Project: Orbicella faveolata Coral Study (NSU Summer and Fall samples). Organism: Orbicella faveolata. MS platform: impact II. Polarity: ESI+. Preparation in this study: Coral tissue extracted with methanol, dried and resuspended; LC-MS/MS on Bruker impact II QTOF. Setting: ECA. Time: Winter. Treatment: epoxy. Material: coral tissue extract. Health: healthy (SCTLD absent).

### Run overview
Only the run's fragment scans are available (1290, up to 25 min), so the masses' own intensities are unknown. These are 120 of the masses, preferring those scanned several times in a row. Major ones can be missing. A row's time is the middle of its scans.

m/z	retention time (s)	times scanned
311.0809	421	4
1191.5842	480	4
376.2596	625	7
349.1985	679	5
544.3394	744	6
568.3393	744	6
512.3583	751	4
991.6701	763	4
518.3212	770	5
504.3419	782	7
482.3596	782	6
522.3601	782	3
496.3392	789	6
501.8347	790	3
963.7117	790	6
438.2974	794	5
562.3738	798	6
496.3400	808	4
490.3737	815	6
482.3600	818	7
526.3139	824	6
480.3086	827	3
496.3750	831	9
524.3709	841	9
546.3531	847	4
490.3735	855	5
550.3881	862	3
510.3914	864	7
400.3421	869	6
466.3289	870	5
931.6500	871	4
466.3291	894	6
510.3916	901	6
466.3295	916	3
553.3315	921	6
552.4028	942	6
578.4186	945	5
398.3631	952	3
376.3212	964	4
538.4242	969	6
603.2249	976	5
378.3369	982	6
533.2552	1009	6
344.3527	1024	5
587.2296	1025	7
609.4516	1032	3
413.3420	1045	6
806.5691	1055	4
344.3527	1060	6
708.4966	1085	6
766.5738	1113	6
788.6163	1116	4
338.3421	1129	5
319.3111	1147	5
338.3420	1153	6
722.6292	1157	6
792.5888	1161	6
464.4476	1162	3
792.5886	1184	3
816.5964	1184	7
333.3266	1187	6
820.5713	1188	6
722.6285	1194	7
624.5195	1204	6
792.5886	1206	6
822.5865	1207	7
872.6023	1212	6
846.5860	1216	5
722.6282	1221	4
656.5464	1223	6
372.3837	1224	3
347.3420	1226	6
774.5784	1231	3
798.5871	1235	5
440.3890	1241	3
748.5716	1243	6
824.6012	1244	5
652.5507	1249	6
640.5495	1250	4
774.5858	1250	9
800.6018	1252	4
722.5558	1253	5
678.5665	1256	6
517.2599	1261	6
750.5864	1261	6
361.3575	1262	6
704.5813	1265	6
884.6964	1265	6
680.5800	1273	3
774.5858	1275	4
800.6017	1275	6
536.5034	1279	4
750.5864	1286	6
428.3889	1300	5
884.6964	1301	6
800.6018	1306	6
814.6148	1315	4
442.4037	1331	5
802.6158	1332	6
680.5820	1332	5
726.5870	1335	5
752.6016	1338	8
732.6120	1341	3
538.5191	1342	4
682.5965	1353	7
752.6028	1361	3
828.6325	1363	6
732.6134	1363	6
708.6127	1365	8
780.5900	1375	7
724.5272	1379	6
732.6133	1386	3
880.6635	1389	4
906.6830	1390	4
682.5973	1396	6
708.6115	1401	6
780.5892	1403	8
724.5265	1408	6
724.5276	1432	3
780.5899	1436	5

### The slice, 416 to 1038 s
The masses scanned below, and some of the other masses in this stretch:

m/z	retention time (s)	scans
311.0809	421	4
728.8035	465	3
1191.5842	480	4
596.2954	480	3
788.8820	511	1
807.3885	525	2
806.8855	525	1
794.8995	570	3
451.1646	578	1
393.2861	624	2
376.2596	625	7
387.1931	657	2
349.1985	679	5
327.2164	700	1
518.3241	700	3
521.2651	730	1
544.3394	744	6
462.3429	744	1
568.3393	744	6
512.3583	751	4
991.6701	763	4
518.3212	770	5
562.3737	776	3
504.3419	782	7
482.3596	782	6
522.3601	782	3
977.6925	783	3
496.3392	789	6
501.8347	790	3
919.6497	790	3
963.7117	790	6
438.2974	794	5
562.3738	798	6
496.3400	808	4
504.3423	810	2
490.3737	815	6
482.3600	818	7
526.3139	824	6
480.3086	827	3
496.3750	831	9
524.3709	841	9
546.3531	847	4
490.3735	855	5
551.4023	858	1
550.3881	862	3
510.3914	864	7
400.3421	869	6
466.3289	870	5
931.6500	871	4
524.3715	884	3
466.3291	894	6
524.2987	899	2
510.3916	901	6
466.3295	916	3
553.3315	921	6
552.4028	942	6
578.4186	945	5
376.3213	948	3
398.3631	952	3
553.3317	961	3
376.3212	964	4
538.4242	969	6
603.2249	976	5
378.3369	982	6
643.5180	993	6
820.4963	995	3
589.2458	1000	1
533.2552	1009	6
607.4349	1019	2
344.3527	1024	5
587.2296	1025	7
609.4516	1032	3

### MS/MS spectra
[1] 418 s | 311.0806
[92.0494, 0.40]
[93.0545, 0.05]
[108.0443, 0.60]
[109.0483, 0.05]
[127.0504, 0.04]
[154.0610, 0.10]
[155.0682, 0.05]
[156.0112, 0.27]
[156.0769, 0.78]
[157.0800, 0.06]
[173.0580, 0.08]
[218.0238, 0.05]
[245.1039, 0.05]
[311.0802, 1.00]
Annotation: [M+H]+ of C12H14N4O4S, probably Sulfadimethoxine, COc1cc(NS(=O)(=O)c2ccc(N)cc2)nc(OC)n1. (p = 0.79). Likely class: Benzene and substituted derivatives.
Peak formulas, by exact mass:
311.0802: precursor
245.1039: C12H13N4O2+ (H2O2S lost)
218.0238: C6H8N3O4S+ (*S(=O)(=O)Nc1cc(OC)nc(OC)n1)
173.0580: C9H7N3O+•
156.0769: C6H10N3O2+ (*Nc1cc(OC)nc(OC)n1)
156.0112: C6H6NO2S+ (*S(=O)(=O)c1ccc(N)cc1)
154.0610: C6H8N3O2+ (*Nc1cc(OC)nc(OC)n1)
127.0504: C5H7N2O2+
108.0443: C6H6NO+
92.0494: C6H6N+ (*c1ccc(N)cc1)
Candidates for C12H14N4O4S [M+H]+, with the chance of each:
Sulfadimethoxine, COc1cc(NS(=O)(=O)c2ccc(N)cc2)nc(OC)n1, p=0.79
sulphamoprine, COc1cc(OC)nc(NS(=O)(=O)c2ccc(N)cc2)n1, p=0.09
Sulfadoxine, COc1ncnc(NS(=O)(=O)c2ccc(N)cc2)c1OC, p=0.05
other, p=0.07

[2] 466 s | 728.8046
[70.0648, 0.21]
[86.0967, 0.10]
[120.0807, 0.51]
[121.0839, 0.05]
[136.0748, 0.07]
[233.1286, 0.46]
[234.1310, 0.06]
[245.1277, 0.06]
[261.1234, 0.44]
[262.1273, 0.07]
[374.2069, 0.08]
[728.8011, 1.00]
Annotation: Small ions: 120.0807 C8H10N+, 86.0967 C5H12N+, 70.0648 C4H8N+. No formula scored well. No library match.

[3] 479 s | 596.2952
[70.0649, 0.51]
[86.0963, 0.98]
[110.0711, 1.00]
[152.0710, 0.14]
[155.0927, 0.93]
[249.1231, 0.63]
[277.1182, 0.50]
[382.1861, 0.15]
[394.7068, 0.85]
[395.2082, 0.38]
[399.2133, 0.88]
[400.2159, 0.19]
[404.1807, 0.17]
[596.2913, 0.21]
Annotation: Small ions: 155.0927 C6H11N4O+, 152.0710 C8H10NO2+, 110.0711 C5H8N3+, 86.0963 C5H12N+, 70.0649 C4H8N+. No formula scored well. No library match.

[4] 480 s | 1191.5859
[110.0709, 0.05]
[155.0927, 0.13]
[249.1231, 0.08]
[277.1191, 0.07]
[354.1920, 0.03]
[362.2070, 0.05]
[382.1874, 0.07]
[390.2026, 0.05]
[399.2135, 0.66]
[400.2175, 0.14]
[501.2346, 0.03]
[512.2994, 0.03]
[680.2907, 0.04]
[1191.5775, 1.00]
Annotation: Best ion formula, uncertain: C60H79N12O14+. (p = 0.57).
Peak formulas, by exact mass:
1191.5775: precursor
249.1231: C13H17N2O3+
155.0927: C6H11N4O+
110.0709: C5H8N3+

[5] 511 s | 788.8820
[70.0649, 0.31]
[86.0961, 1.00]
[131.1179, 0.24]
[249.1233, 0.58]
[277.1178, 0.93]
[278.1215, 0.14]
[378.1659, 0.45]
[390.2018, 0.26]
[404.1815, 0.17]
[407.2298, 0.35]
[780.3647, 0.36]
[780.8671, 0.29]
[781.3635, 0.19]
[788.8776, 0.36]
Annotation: Small ions: 86.0961 C5H12N+, 70.0649 C4H8N+. No formula scored well. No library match.

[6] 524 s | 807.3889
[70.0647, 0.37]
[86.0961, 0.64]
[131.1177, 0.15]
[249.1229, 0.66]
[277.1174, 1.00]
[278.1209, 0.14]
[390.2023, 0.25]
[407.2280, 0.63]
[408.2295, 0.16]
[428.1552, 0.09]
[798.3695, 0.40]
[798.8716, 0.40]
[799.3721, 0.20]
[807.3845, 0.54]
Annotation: Small ions: 86.0961 C5H12N+, 70.0647 C4H8N+. No formula scored well. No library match.

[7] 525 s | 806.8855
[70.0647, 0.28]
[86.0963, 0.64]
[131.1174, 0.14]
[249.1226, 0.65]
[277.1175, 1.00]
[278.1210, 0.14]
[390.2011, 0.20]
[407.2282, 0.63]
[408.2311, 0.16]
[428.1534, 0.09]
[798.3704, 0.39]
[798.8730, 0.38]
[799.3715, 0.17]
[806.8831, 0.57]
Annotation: Small ions: 86.0963 C5H12N+, 70.0647 C4H8N+. No formula scored well. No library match.

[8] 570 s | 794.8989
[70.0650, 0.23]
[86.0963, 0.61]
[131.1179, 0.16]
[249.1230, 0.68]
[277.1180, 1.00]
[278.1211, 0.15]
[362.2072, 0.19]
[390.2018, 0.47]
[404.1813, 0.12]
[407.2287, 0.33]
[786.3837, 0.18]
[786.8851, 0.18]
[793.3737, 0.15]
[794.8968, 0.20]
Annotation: Small ions: 131.1179 C6H15N2O+, 86.0963 C5H12N+, 70.0650 C4H8N+. No formula scored well. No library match.

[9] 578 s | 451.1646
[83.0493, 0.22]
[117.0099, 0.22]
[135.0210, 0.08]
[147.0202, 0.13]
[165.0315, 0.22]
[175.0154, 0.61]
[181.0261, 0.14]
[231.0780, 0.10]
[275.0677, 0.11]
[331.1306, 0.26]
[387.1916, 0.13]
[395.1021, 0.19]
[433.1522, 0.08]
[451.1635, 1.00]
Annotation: Best ion formula, uncertain: C19H33O8P2+. (p = 0.61).
Peak formulas, by exact mass:
451.1635: precursor
433.1522: C19H31O7P2+ (H2O lost)
395.1021: C15H25O8P2+ (C4H8 lost)
231.0780: C10H16O4P+
181.0261: C5H10O5P+
175.0154: C6H8O4P+
165.0315: C5H10O4P+
147.0202: C5H8O3P+
135.0210: C4H8O3P+
83.0493: C5H7O+

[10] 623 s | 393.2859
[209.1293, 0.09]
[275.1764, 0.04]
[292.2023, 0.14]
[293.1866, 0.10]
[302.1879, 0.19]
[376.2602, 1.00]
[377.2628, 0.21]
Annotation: Tentatively CC(C)(C)C(=O)Nc1cc(NC(=O)C(C)(C)C)cc(NC(=O)C(C)(C)C)c1 (C21H33N3O3, [M+NH4]+). (p = 0.67).
Peak formulas, by exact mass:
376.2602: C21H34N3O3+ (NH3 lost)
302.1879: C19H26O3+•
293.1866: C16H25N2O3+
292.2023: C16H26N3O2+
209.1293: C11H17N2O2+
Candidates for C21H33N3O3 [M+NH4]+, with the chance of each:
CC(C)(C)C(=O)Nc1cc(NC(=O)C(C)(C)C)cc(NC(=O)C(C)(C)C)c1, p=0.67
N-[3,5-bis(2-methylbutanoylamino)phenyl]-2-methylbutanamide, CCC(C)C(=O)Nc1cc(NC(=O)C(C)CC)cc(NC(=O)C(C)CC)c1, p=0.05
other, p=0.28

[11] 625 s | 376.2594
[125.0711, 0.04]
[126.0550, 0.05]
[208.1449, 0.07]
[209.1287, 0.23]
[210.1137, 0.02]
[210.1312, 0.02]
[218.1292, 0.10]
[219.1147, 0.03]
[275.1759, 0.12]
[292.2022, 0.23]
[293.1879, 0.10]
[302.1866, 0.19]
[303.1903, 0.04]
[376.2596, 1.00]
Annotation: Elutes with scan 10, and the two masses fit one molecule, C21H33N3O3, as [M+NH4]+ there and [M+H]+ here. [M+H]+ of C21H33N3O3, probably CC(C)(C)C(=O)Nc1cc(NC(=O)C(C)(C)C)cc(NC(=O)C(C)(C)C)c1. (p = 0.71). Likely class: Benzene and substituted derivatives.
Peak formulas, by exact mass:
376.2596: precursor
302.1866: C17H24N3O2+ (C4H10O lost)
293.1879: C19H23N3+•
292.2022: C16H26N3O2+ (*Nc1cc(NC(=O)C(C)(C)C)cc(NC(=O)C(C)(C)C)c1)
275.1759: C16H23N2O2+ (*c1cc(NC(=O)C(C)(C)C)cc(NC(=O)C(C)(C)C)c1)
218.1292: C12H16N3O+
209.1287: C11H17N2O2+
208.1449: C11H18N3O+
126.0550: C6H8NO2+
125.0711: C6H9N2O+
Candidates for C21H33N3O3 [M+H]+, with the chance of each:
CC(C)(C)C(=O)Nc1cc(NC(=O)C(C)(C)C)cc(NC(=O)C(C)(C)C)c1, p=0.71
other, p=0.29

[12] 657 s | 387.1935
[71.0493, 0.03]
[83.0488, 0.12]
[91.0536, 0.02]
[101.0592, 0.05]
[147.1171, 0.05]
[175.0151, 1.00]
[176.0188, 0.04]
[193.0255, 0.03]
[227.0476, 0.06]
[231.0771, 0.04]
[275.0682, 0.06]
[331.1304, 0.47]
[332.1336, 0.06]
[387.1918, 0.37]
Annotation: Mass differences fit C4H8 to 331.1304. Formula candidates: C19H32O6P+ 0.38. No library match.

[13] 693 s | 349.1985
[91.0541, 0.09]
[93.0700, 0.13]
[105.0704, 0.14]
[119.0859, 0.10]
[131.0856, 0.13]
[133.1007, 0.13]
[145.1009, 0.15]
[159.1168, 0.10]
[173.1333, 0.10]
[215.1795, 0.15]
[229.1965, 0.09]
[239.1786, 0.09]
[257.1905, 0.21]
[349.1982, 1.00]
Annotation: Best ion formula, uncertain: C18H30NaO5+. This spectrum alone may not be enough to confirm it. (p = 0.63).
Peak formulas, by exact mass:
349.1982: precursor
257.1905: C18H25O+
215.1795: C16H23+
173.1333: C13H17+
159.1168: C12H15+
145.1009: C11H13+
133.1007: C10H13+
131.0856: C10H11+
119.0859: C9H11+
105.0704: C8H9+
93.0700: C7H9+
91.0541: C7H7+

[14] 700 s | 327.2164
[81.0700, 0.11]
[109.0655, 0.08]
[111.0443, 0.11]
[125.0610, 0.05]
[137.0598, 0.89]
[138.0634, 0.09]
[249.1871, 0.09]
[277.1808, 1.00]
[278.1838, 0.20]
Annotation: Best ion formula, uncertain: C18H31O5+. (p = 0.52).
Peak formulas, by exact mass:
277.1808: C17H25O3+
137.0598: C8H9O2+
111.0443: C6H7O2+
109.0655: C7H9O+
81.0700: C6H9+
Candidates for C18H30O5 [M+H]+, with the chance of each:
11-(2-methoxy-3,4-dimethyl-5-oxofuran-2-yl)undecanoic acid, COC1(CCCCCCCCCCC(=O)O)OC(=O)C(C)=C1C, p=0.23
COC(=O)CCCCCCCCCCC1(O)OC(=O)C(C)=C1C, p=0.06
other, p=0.71

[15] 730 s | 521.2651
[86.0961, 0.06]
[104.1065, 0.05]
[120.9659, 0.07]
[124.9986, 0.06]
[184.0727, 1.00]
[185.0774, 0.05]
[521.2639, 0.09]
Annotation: Small ions: 104.1065 C5H14NO+, 86.0961 C5H12N+. Formula candidates: C30H37N2O6+ 0.27. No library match.

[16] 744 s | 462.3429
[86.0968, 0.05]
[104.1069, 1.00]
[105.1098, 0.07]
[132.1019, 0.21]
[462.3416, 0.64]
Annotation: Tentatively LDGCC 14:0, CCCCCCCCCCCCCC(=O)OCC(O)COC(OCC[N+](C)(C)C)C(=O)[O-] or a related isomer (C24H47NO7, [M+H]+). (p = 0.63).
Peak formulas, by exact mass:
462.3416: precursor
132.1019: C6H14NO2+
104.1069: C5H14NO+
86.0968: C5H12N+

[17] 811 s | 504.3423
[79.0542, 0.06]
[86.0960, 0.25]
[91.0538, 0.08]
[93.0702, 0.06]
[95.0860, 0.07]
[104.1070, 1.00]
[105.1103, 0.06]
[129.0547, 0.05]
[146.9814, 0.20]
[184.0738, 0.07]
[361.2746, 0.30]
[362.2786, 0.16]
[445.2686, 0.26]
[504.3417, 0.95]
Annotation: A weak lead: LPC O-16:0, C24H52NO6P, [M+Na]+. (p = 0.58).
Peak formulas, by exact mass:
504.3417: precursor
445.2686: C21H43NaO6P+ (C3H9N lost)
361.2746: C23H37O3+
146.9814: C2H5NaO4P+
129.0547: C6H9O3+
104.1070: C5H14NO+
95.0860: C7H11+
93.0702: C7H9+
91.0538: C7H7+
86.0960: C5H12N+
79.0542: C6H7+

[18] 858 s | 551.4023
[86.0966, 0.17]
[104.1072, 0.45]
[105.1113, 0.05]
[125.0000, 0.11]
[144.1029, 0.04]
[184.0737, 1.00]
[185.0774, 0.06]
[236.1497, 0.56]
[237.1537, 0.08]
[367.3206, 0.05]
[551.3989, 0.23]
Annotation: Small ions: 104.1072 C5H14NO+, 86.0966 C5H12N+. No formula scored well. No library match.

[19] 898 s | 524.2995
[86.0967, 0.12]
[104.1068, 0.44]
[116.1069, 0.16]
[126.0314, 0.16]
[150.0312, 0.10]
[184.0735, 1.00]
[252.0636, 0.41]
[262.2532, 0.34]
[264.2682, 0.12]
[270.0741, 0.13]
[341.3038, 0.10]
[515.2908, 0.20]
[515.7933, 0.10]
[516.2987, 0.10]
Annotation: Best ion formula, uncertain: C24H47NO9P+. (p = 0.65).
Peak formulas, by exact mass:
341.3038: C21H41O3+
270.0741: C8H17NO7P+
264.2682: C18H34N+
262.2532: C18H32N+
252.0636: C8H15NO6P+
150.0312: C4H9NO3P+
126.0314: C2H9NO3P+
116.1069: C6H14NO+
104.1068: C5H14NO+
86.0967: C5H12N+

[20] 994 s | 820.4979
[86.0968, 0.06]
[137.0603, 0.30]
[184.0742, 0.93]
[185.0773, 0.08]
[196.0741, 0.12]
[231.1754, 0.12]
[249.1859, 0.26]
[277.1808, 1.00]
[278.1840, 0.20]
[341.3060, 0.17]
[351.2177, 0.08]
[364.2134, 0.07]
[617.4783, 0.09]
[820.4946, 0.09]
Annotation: Small ions: 137.0603 C8H9O2+, 86.0968 C5H12N+. No formula scored well. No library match.

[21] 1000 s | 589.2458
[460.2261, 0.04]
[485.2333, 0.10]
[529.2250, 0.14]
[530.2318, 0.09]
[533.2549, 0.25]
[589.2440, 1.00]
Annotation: Mass differences fit C2H4O2 to 529.2250. Formula candidates: C22H41N2O16+ 0.15. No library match.

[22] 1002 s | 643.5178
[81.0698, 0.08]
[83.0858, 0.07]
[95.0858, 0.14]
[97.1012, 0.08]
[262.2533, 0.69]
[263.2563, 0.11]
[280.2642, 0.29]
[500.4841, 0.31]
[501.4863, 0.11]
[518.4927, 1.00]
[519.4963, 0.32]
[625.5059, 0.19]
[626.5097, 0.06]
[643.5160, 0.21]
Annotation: Ion C36H72N2O5P+, likely [M+H]+ of C36H71N2O5P; structure open. (p = 0.70).
Peak formulas, by exact mass:
643.5160: precursor
625.5059: C36H70N2O4P+ (H2O lost)
518.4927: C34H64NO2+
500.4841: C34H62NO+
280.2642: C18H34NO+
262.2533: C18H32N+
97.1012: C7H13+
95.0858: C7H11+
83.0858: C6H11+
81.0698: C6H9+
Candidates for C36H71N2O5P [M+H]+, with the chance of each:
CCCCCCCCCC=CCCC=CC(O)C(COP(=O)(O)CCN)NC(=O)CCCCCCCCCCCCCCC, p=0.57
other, p=0.43

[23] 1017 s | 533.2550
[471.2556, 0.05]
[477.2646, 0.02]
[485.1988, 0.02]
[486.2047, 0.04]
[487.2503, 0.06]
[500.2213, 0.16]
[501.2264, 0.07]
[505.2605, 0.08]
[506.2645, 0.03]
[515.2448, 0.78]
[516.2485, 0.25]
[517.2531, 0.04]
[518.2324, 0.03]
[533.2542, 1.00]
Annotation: Best ion formula, uncertain: C33H33N4O3+. (p = 0.60).
Peak formulas, by exact mass:
533.2542: precursor
515.2448: C33H31N4O2+ (H2O lost)
505.2605: C32H33N4O2+ (CO lost)
500.2213: C32H28N4O2+•
487.2503: C32H31N4O+ (CH2O2 lost)
471.2556: C32H31N4+ (CH2O3 lost)

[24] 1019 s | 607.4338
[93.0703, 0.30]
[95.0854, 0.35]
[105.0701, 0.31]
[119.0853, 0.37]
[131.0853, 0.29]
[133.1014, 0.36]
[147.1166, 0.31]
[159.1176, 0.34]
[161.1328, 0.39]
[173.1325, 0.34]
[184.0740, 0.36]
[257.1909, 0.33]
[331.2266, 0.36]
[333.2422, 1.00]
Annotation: Small ions: 173.1325 C13H17+, 161.1328 C12H17+, 159.1176 C12H15+, 147.1166 C11H15+, 133.1014 C10H13+, 131.0853 C10H11+, 119.0853 C9H11+, 105.0701 C8H9+, 95.0854 C7H11+, 93.0703 C7H9+. Formula candidates: C39H59O5+ 0.47; C32H64O8P+ 0.43. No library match.

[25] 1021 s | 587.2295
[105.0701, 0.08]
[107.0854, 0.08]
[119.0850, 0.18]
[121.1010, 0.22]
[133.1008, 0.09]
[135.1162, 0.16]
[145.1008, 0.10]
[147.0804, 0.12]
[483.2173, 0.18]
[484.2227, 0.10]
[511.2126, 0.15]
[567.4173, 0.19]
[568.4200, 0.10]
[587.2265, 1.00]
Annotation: Best ion formula, uncertain: C35H31N4O5+. A better scan would help confirm this. (p = 0.68).
Peak formulas, by exact mass:
587.2265: precursor
511.2126: C33H27N4O2+ (C2H4O3 lost)
147.0804: C10H11O+
145.1008: C11H13+
135.1162: C10H15+
133.1008: C10H13+
121.1010: C9H13+
119.0850: C9H11+
107.0854: C8H11+
105.0701: C8H9+
Candidates for C35H30N4O5 [M+H]+, with the chance of each:
C=CC1=C(C)c2cc3[nH]c(c(C=CC(=O)O)c3C)c3c4nc(cc5[nH]c(cc1n2)c(C)c5C=C)C(C)=C4C(=O)C3C(=O)OC, p=0.27
other, p=0.73

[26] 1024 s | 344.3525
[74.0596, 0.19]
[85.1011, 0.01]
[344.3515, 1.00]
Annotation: Ion C21H46NO2+, likely [M+H]+ of C21H45NO2; structure open. (p = 0.99).
Peak formulas, by exact mass:
344.3515: precursor
85.1011: C6H13+
74.0596: C3H8NO+
Candidates for C21H45NO2 [M+H]+, with the chance of each:
1-amino-3-octadecoxypropan-2-ol, CCCCCCCCCCCCCCCCCCOCC(O)CN, p=0.11
2-amino-3-octadecoxypropan-1-ol, CCCCCCCCCCCCCCCCCCOCC(N)CO, p=0.04
other, p=0.85

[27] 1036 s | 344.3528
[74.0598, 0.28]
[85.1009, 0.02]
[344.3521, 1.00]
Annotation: Ion C21H46NO2+, likely [M+H]+ of C21H45NO2; structure open. (p = 0.99).
Peak formulas, by exact mass:
344.3521: precursor
85.1009: C6H13+
74.0598: C3H8NO+
Candidates for C21H45NO2 [M+H]+, with the chance of each:
1-amino-3-octadecoxypropan-2-ol, CCCCCCCCCCCCCCCCCCOCC(O)CN, p=0.11
2-amino-3-octadecoxypropan-1-ol, CCCCCCCCCCCCCCCCCCOCC(N)CO, p=0.04
other, p=0.85

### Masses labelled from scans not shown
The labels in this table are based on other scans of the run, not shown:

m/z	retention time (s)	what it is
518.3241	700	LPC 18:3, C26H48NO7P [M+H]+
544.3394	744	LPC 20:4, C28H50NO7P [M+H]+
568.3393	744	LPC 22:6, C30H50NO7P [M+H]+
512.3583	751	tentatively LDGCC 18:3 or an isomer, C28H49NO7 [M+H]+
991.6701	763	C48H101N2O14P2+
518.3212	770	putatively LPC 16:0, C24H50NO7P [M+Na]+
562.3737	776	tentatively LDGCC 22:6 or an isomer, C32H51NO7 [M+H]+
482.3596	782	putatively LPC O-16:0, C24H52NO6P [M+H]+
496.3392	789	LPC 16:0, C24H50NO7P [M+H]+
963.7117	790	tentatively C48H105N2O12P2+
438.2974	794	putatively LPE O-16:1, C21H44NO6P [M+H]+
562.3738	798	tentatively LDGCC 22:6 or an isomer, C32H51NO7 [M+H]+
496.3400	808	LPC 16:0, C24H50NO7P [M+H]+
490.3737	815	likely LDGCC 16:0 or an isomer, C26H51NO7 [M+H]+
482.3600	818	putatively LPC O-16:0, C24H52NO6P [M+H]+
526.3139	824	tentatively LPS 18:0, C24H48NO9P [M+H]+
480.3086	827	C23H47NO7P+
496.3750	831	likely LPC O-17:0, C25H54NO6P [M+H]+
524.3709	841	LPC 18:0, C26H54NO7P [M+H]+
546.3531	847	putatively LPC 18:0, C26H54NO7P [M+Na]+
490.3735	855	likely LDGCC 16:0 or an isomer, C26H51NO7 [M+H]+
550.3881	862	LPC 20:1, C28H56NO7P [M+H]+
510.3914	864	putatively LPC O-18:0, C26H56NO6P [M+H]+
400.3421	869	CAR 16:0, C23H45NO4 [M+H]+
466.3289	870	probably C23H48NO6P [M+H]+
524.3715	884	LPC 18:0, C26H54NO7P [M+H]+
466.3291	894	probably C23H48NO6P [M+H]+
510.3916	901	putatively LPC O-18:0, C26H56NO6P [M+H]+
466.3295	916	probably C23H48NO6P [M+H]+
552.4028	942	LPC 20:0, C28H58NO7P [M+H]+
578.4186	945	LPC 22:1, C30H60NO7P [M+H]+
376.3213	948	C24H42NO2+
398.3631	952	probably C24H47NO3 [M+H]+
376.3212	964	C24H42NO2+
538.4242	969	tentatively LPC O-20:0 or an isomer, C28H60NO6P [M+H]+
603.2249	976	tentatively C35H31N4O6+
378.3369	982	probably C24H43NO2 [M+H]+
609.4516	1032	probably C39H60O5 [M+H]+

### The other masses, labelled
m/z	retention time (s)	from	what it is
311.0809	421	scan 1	likely Sulfadimethoxine, C12H14N4O4S [M+H]+, often an added standard
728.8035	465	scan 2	unknown
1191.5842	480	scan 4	tentatively C60H79N12O14+
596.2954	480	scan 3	unknown
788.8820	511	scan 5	unknown
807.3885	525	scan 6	unknown
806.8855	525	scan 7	unknown
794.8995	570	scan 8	unknown
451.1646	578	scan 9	tentatively C19H33O8P2+
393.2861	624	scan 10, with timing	probably [M+NH4]+ of the molecule that gives 376.2596 (C21H33N3O3), usually a lab contaminant
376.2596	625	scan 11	likely CC(C)(C)C(=O)Nc1cc(NC(=O)C(C)(C)C)cc(NC(=O)C(C)(C)C)c1, C21H33N3O3 [M+H]+, usually a lab contaminant
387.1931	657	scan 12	unknown
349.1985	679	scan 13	tentatively C18H30NaO5+
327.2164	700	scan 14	tentatively C18H31O5+
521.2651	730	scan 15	unknown
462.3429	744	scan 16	tentatively LDGCC 14:0 or an isomer, C24H47NO7 [M+H]+
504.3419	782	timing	probably [M+Na]+ of the molecule that gives 482.3596 (putatively LPC O-16:0)
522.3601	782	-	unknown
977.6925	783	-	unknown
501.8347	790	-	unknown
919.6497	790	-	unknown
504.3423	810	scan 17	tentatively LPC O-16:0, C24H52NO6P [M+Na]+
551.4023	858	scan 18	unknown
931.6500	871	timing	probably [2M+H]+ of the molecule that gives 466.3289 (C23H48NO6P)
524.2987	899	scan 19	tentatively C24H47NO9P+
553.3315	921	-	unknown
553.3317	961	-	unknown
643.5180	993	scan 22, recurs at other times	probably C36H71N2O5P [M+H]+ (perhaps background, or a peak's tail)
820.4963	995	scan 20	unknown
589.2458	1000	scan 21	unknown
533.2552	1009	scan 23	tentatively C33H33N4O3+
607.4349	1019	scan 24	unknown
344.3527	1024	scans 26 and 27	probably C21H45NO2 [M+H]+
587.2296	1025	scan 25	tentatively C35H31N4O5+

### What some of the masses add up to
- At 625 s, 2 masses probably come from one molecule, likely CC(C)(C)C(=O)Nc1cc(NC(=O)C(C)(C)C)cc(NC(=O)C(C)(C)C)c1 (C21H33N3O3), usually a lab contaminant: 376.2596 [M+H]+ and 393.2861 [M+NH4]+.
- At 782 s, 2 masses probably come from one molecule, putatively LPC O-16:0 (C24H52NO6P): 482.3596 [M+H]+ and 504.3419 [M+Na]+.
- At 870 s, 2 masses probably come from one molecule, C23H48NO6P: 466.3289 [M+H]+ and 931.6500 [2M+H]+.